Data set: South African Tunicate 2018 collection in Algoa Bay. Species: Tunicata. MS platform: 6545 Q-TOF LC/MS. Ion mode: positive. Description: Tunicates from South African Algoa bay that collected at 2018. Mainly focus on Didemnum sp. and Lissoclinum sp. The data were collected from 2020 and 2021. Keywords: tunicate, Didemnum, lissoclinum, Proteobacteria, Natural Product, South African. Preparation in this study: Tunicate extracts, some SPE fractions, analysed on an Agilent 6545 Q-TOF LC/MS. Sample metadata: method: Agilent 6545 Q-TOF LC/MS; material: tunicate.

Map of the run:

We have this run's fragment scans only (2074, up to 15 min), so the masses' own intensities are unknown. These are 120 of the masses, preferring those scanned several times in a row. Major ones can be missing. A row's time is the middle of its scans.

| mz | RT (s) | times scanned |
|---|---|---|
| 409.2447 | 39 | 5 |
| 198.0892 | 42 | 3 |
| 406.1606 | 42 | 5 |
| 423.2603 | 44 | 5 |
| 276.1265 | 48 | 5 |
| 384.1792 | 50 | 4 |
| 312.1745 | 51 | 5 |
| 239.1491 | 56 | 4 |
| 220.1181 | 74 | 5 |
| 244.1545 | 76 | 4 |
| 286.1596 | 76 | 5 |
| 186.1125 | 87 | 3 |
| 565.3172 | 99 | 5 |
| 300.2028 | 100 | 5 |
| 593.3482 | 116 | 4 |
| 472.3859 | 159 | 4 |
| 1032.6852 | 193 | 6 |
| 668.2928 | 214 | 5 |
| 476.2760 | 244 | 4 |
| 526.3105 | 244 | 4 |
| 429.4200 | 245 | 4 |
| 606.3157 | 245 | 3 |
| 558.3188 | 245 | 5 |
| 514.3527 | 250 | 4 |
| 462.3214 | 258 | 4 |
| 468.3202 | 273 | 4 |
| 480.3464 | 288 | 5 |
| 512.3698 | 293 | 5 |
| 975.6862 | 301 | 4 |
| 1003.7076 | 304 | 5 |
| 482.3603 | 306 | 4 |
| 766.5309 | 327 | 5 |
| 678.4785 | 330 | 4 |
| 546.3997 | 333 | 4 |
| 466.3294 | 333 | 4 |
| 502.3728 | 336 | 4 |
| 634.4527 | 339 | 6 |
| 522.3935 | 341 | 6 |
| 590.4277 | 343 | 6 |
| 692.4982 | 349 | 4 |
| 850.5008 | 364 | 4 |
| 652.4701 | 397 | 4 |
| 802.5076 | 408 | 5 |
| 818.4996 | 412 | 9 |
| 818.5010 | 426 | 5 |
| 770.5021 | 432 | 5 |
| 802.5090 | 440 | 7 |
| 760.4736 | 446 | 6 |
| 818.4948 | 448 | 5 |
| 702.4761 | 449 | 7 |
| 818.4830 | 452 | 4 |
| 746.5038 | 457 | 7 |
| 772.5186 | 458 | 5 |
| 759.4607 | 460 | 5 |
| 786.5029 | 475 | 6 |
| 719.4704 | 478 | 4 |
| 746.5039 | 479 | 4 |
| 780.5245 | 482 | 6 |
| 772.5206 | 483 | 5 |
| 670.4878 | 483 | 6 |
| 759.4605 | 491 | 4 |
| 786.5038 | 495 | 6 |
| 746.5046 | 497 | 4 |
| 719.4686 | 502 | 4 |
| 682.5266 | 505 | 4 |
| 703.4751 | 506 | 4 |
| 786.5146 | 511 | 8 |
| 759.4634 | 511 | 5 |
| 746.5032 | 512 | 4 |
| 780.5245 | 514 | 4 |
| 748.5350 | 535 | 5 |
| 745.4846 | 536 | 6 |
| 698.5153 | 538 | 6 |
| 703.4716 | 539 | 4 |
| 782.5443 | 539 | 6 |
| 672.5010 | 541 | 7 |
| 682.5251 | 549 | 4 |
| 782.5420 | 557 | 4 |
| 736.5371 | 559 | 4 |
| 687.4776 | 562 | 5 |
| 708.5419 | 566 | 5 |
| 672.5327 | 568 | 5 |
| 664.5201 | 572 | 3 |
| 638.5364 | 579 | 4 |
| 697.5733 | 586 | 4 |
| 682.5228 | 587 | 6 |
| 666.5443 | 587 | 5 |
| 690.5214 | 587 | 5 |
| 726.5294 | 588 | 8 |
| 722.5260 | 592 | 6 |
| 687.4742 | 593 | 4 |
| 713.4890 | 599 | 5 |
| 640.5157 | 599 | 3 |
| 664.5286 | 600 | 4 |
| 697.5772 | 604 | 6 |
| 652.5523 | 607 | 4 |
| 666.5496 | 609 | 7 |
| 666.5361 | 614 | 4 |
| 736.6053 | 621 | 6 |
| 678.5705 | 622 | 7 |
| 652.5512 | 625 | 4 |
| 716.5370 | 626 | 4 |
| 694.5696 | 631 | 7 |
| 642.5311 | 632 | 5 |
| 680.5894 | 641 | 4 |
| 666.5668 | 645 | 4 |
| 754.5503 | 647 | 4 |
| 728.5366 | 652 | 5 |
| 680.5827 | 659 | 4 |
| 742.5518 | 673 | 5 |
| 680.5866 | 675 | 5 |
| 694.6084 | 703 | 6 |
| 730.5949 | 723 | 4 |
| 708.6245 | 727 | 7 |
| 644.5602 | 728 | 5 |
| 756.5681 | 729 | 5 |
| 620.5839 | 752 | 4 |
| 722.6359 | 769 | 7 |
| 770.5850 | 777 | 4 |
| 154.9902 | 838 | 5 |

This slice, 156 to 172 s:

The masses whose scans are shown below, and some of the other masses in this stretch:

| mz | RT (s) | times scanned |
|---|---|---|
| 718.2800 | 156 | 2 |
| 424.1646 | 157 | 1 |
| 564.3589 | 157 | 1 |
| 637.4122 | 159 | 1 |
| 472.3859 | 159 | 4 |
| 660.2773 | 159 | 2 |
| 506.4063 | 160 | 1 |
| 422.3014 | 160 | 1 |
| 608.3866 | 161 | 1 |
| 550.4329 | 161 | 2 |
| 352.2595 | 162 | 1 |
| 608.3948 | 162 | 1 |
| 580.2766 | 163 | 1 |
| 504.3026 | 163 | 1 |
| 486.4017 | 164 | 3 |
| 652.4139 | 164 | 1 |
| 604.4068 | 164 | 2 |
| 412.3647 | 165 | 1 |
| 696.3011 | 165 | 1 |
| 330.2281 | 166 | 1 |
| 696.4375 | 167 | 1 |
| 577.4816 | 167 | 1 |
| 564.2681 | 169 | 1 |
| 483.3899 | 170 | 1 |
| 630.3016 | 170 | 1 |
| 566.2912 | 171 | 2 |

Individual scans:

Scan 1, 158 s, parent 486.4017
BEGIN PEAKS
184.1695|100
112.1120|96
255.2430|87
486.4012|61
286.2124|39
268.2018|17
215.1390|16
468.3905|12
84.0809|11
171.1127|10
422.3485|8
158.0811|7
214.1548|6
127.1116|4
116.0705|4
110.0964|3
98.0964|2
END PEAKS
Peaks explained: 286.2124 C14H28N3O3+, 268.2018 C14H26N3O2+, 255.2430 C15H31N2O+, 215.1390 C10H19N2O3+, 184.1695 C11H22NO+, 112.1120 C7H14N+. Ion formula probably C25H52N5O4+. Confidence 0.51.
Ranked candidates for C25H51N5O4 [M+H]+: CC(C)CCNC(=O)C(CCCCN)NC(=O)C(CO)NC(=O)CCCCCCCCCCN (0.43); something else (0.57)

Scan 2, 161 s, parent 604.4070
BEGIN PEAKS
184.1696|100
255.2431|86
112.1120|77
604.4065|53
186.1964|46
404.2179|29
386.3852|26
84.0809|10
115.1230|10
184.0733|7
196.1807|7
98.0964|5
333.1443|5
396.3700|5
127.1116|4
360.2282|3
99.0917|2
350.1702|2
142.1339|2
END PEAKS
Peaks explained: 255.2431 C15H31N2O+, 184.1696 C11H22NO+, 112.1120 C7H14N+. C32H54N5O6+; most likely C32H53N5O6 as [M+H]+. No structure assigned. Confidence 0.73.

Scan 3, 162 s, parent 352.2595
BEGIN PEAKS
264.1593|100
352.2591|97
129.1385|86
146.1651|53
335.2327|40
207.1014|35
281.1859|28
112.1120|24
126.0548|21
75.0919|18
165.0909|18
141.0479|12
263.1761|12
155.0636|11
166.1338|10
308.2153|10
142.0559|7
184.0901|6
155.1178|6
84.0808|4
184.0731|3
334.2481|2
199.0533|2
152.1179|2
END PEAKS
C19H34N3O3+; most likely C19H33N3O3 as [M+H]+. No structure assigned. Confidence 0.92.

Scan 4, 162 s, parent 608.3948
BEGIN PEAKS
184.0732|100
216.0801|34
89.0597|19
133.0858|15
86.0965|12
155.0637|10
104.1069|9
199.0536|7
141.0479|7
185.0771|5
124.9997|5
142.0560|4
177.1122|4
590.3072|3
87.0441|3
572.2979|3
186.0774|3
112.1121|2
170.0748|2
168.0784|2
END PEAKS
Fragments with one fitting formula: 104.1069 C5H14NO+, 89.0597 C4H9O2+, 86.0965 C5H12N+.

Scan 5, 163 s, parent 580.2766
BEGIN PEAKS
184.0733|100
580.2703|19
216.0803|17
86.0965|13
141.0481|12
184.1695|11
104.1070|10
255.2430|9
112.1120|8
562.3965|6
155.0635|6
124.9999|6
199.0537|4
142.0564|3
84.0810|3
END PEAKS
Fragments with one fitting formula: 112.1120 C7H14N+, 104.1070 C5H14NO+, 86.0965 C5H12N+.

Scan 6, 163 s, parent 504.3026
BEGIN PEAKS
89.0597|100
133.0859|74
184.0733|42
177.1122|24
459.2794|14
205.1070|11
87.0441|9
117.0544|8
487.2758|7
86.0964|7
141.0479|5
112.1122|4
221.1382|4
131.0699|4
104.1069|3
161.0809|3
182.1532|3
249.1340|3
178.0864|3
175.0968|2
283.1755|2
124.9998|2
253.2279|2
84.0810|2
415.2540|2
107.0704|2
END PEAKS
Mass differences fit CH3NO to 459.2794. Fragments with one fitting formula: 117.0544 C5H9O3+, 89.0597 C4H9O2+, 87.0441 C4H7O2+, 86.0964 C5H12N+.

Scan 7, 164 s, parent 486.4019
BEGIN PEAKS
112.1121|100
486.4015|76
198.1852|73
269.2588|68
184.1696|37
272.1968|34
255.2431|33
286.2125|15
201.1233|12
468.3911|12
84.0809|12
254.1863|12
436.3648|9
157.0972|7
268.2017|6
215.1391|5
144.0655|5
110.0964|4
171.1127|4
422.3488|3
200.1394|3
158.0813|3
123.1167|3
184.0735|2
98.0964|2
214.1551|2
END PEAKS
Mass differences fit H2O to 468.3911. Fragments with one fitting formula: 144.0655 C6H10NO3+, 112.1121 C7H14N+, 84.0809 C5H10N+.

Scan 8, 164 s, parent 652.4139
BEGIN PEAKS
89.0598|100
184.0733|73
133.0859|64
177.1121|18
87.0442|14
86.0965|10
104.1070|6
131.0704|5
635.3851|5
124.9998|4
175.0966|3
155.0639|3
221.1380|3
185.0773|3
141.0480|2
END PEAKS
Fragments with one fitting formula: 104.1070 C5H14NO+, 89.0598 C4H9O2+, 87.0442 C4H7O2+, 86.0965 C5H12N+.

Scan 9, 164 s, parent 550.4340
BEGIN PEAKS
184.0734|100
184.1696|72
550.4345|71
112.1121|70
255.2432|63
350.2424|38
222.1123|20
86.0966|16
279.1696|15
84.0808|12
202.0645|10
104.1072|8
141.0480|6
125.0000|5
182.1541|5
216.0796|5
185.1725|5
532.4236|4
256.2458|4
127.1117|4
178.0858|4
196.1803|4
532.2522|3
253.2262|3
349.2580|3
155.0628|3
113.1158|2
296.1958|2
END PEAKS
Fragments with one fitting formula: 112.1121 C7H14N+, 104.1072 C5H14NO+, 86.0966 C5H12N+, 84.0808 C5H10N+.

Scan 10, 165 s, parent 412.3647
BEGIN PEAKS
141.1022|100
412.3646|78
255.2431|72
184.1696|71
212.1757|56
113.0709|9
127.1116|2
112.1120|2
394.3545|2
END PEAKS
Candidate ion formulas, none certain: C22H46N5O2+ 0.20. Fragments with one fitting formula: 113.0709 C5H9N2O+.

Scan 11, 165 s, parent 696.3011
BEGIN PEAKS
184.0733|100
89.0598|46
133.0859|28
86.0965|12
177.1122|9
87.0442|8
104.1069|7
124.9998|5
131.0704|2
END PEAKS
Candidate ion formulas, none certain: C37H46NO12+ 0.24; C35H47NNaO12+ 0.09. Fragments with one fitting formula: 104.1069 C5H14NO+, 89.0598 C4H9O2+, 87.0442 C4H7O2+, 86.0965 C5H12N+.

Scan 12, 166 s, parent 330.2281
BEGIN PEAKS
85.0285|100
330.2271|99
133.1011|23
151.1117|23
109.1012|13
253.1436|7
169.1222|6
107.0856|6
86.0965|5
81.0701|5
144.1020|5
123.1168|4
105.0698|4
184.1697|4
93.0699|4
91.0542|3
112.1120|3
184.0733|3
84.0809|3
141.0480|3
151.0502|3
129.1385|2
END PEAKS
Peaks explained: 151.1117 C10H15O+, 133.1011 C10H13+, 85.0285 C4H5O2+. CAR 10:1;O, C17H31NO5, [M+H]+; acylcarnitine by its class-specific fragments.

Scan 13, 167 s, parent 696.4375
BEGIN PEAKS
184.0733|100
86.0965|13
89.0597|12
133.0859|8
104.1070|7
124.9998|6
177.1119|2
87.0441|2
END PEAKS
Fragments with one fitting formula: 104.1070 C5H14NO+, 89.0597 C4H9O2+, 86.0965 C5H12N+.

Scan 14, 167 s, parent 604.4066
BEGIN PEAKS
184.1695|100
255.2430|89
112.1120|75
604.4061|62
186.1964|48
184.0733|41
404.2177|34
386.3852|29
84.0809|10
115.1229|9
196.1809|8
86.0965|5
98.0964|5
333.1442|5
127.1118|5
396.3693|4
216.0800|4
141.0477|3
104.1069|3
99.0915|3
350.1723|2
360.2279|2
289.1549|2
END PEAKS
Candidate ion formulas, none certain: C32H54N5O6+ 0.22. Fragments with one fitting formula: 115.1229 C6H15N2+, 112.1120 C7H14N+, 98.0964 C6H12N+, 86.0965 C5H12N+, 84.0809 C5H10N+.

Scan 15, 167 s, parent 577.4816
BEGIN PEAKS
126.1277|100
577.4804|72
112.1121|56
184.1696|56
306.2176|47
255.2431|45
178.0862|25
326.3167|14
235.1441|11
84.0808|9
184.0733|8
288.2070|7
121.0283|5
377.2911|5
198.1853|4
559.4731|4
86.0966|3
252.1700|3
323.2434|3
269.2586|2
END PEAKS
Candidate ion formulas, none certain: C31H65N2O7+ 0.19. Fragments with one fitting formula: 126.1277 C8H16N+, 112.1121 C7H14N+, 84.0808 C5H10N+.

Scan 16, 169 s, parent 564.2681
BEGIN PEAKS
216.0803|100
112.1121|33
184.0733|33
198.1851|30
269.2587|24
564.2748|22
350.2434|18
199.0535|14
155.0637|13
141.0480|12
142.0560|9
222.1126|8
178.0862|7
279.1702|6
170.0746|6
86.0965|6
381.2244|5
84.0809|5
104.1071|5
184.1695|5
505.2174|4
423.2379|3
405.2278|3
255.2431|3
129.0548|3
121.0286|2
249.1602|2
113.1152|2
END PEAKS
Fragments with one fitting formula: 112.1121 C7H14N+, 86.0965 C5H12N+, 84.0809 C5H10N+.

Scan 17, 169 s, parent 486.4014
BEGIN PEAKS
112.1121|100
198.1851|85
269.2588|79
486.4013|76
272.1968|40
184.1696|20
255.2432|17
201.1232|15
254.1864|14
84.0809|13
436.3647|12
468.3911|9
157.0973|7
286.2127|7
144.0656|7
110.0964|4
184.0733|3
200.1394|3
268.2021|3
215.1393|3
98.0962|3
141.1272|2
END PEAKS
Fragments with one fitting formula: 144.0656 C6H10NO3+, 112.1121 C7H14N+, 84.0809 C5H10N+.

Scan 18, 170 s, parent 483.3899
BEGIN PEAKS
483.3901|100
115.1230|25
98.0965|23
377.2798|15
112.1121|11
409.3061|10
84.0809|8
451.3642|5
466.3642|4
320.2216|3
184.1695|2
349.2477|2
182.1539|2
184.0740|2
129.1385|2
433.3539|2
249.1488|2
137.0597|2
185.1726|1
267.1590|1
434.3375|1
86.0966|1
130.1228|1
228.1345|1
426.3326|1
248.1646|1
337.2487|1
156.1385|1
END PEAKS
Assigned product ions: 115.1230 C6H15N2+, 112.1121 C7H14N+, 98.0965 C6H12N+. C26H51N4O4+; most likely C26H50N4O4 as [M+H]+. No structure assigned. Confidence 0.84.

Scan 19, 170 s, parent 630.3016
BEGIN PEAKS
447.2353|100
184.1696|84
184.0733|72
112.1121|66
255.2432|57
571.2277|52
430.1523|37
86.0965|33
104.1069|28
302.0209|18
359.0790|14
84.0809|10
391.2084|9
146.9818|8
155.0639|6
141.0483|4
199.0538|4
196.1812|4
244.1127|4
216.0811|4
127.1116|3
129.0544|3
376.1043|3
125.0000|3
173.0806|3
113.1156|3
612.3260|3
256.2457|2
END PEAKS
Mass differences fit C3H9N to 571.2277. Fragments with one fitting formula: 112.1121 C7H14N+, 104.1069 C5H14NO+, 86.0965 C5H12N+, 84.0809 C5H10N+.

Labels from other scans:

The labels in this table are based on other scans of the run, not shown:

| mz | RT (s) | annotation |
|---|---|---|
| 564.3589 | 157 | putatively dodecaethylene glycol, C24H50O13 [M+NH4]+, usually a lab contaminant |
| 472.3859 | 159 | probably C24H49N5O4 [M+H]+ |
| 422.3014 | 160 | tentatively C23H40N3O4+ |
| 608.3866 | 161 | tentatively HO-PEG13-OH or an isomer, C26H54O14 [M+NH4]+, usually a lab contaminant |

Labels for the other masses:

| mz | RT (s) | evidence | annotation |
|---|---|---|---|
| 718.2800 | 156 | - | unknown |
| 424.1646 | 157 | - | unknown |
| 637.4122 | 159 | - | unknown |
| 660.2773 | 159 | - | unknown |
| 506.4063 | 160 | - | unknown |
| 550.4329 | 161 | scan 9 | unknown |
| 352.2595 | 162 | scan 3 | probably C19H33N3O3 [M+H]+ |
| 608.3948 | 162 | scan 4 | unknown |
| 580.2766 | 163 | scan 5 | unknown |
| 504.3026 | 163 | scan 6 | unknown |
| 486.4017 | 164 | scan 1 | tentatively C25H52N5O4+ |
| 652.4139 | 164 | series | likely a PEG-type polymer or detergent, in a series 44.026 Da apart in neutral mass |
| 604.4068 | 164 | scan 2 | probably C32H53N5O6 [M+H]+ |
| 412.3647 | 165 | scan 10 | unknown |
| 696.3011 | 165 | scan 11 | unknown |
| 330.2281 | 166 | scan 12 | CAR 10:1;O, C17H31NO5 [M+H]+ |
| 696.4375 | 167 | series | likely a PEG-type polymer or detergent, in a series 44.026 Da apart in neutral mass |
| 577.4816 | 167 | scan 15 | unknown |
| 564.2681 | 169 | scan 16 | unknown |
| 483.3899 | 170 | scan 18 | probably C26H50N4O4 [M+H]+ |
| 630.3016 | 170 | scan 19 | unknown |
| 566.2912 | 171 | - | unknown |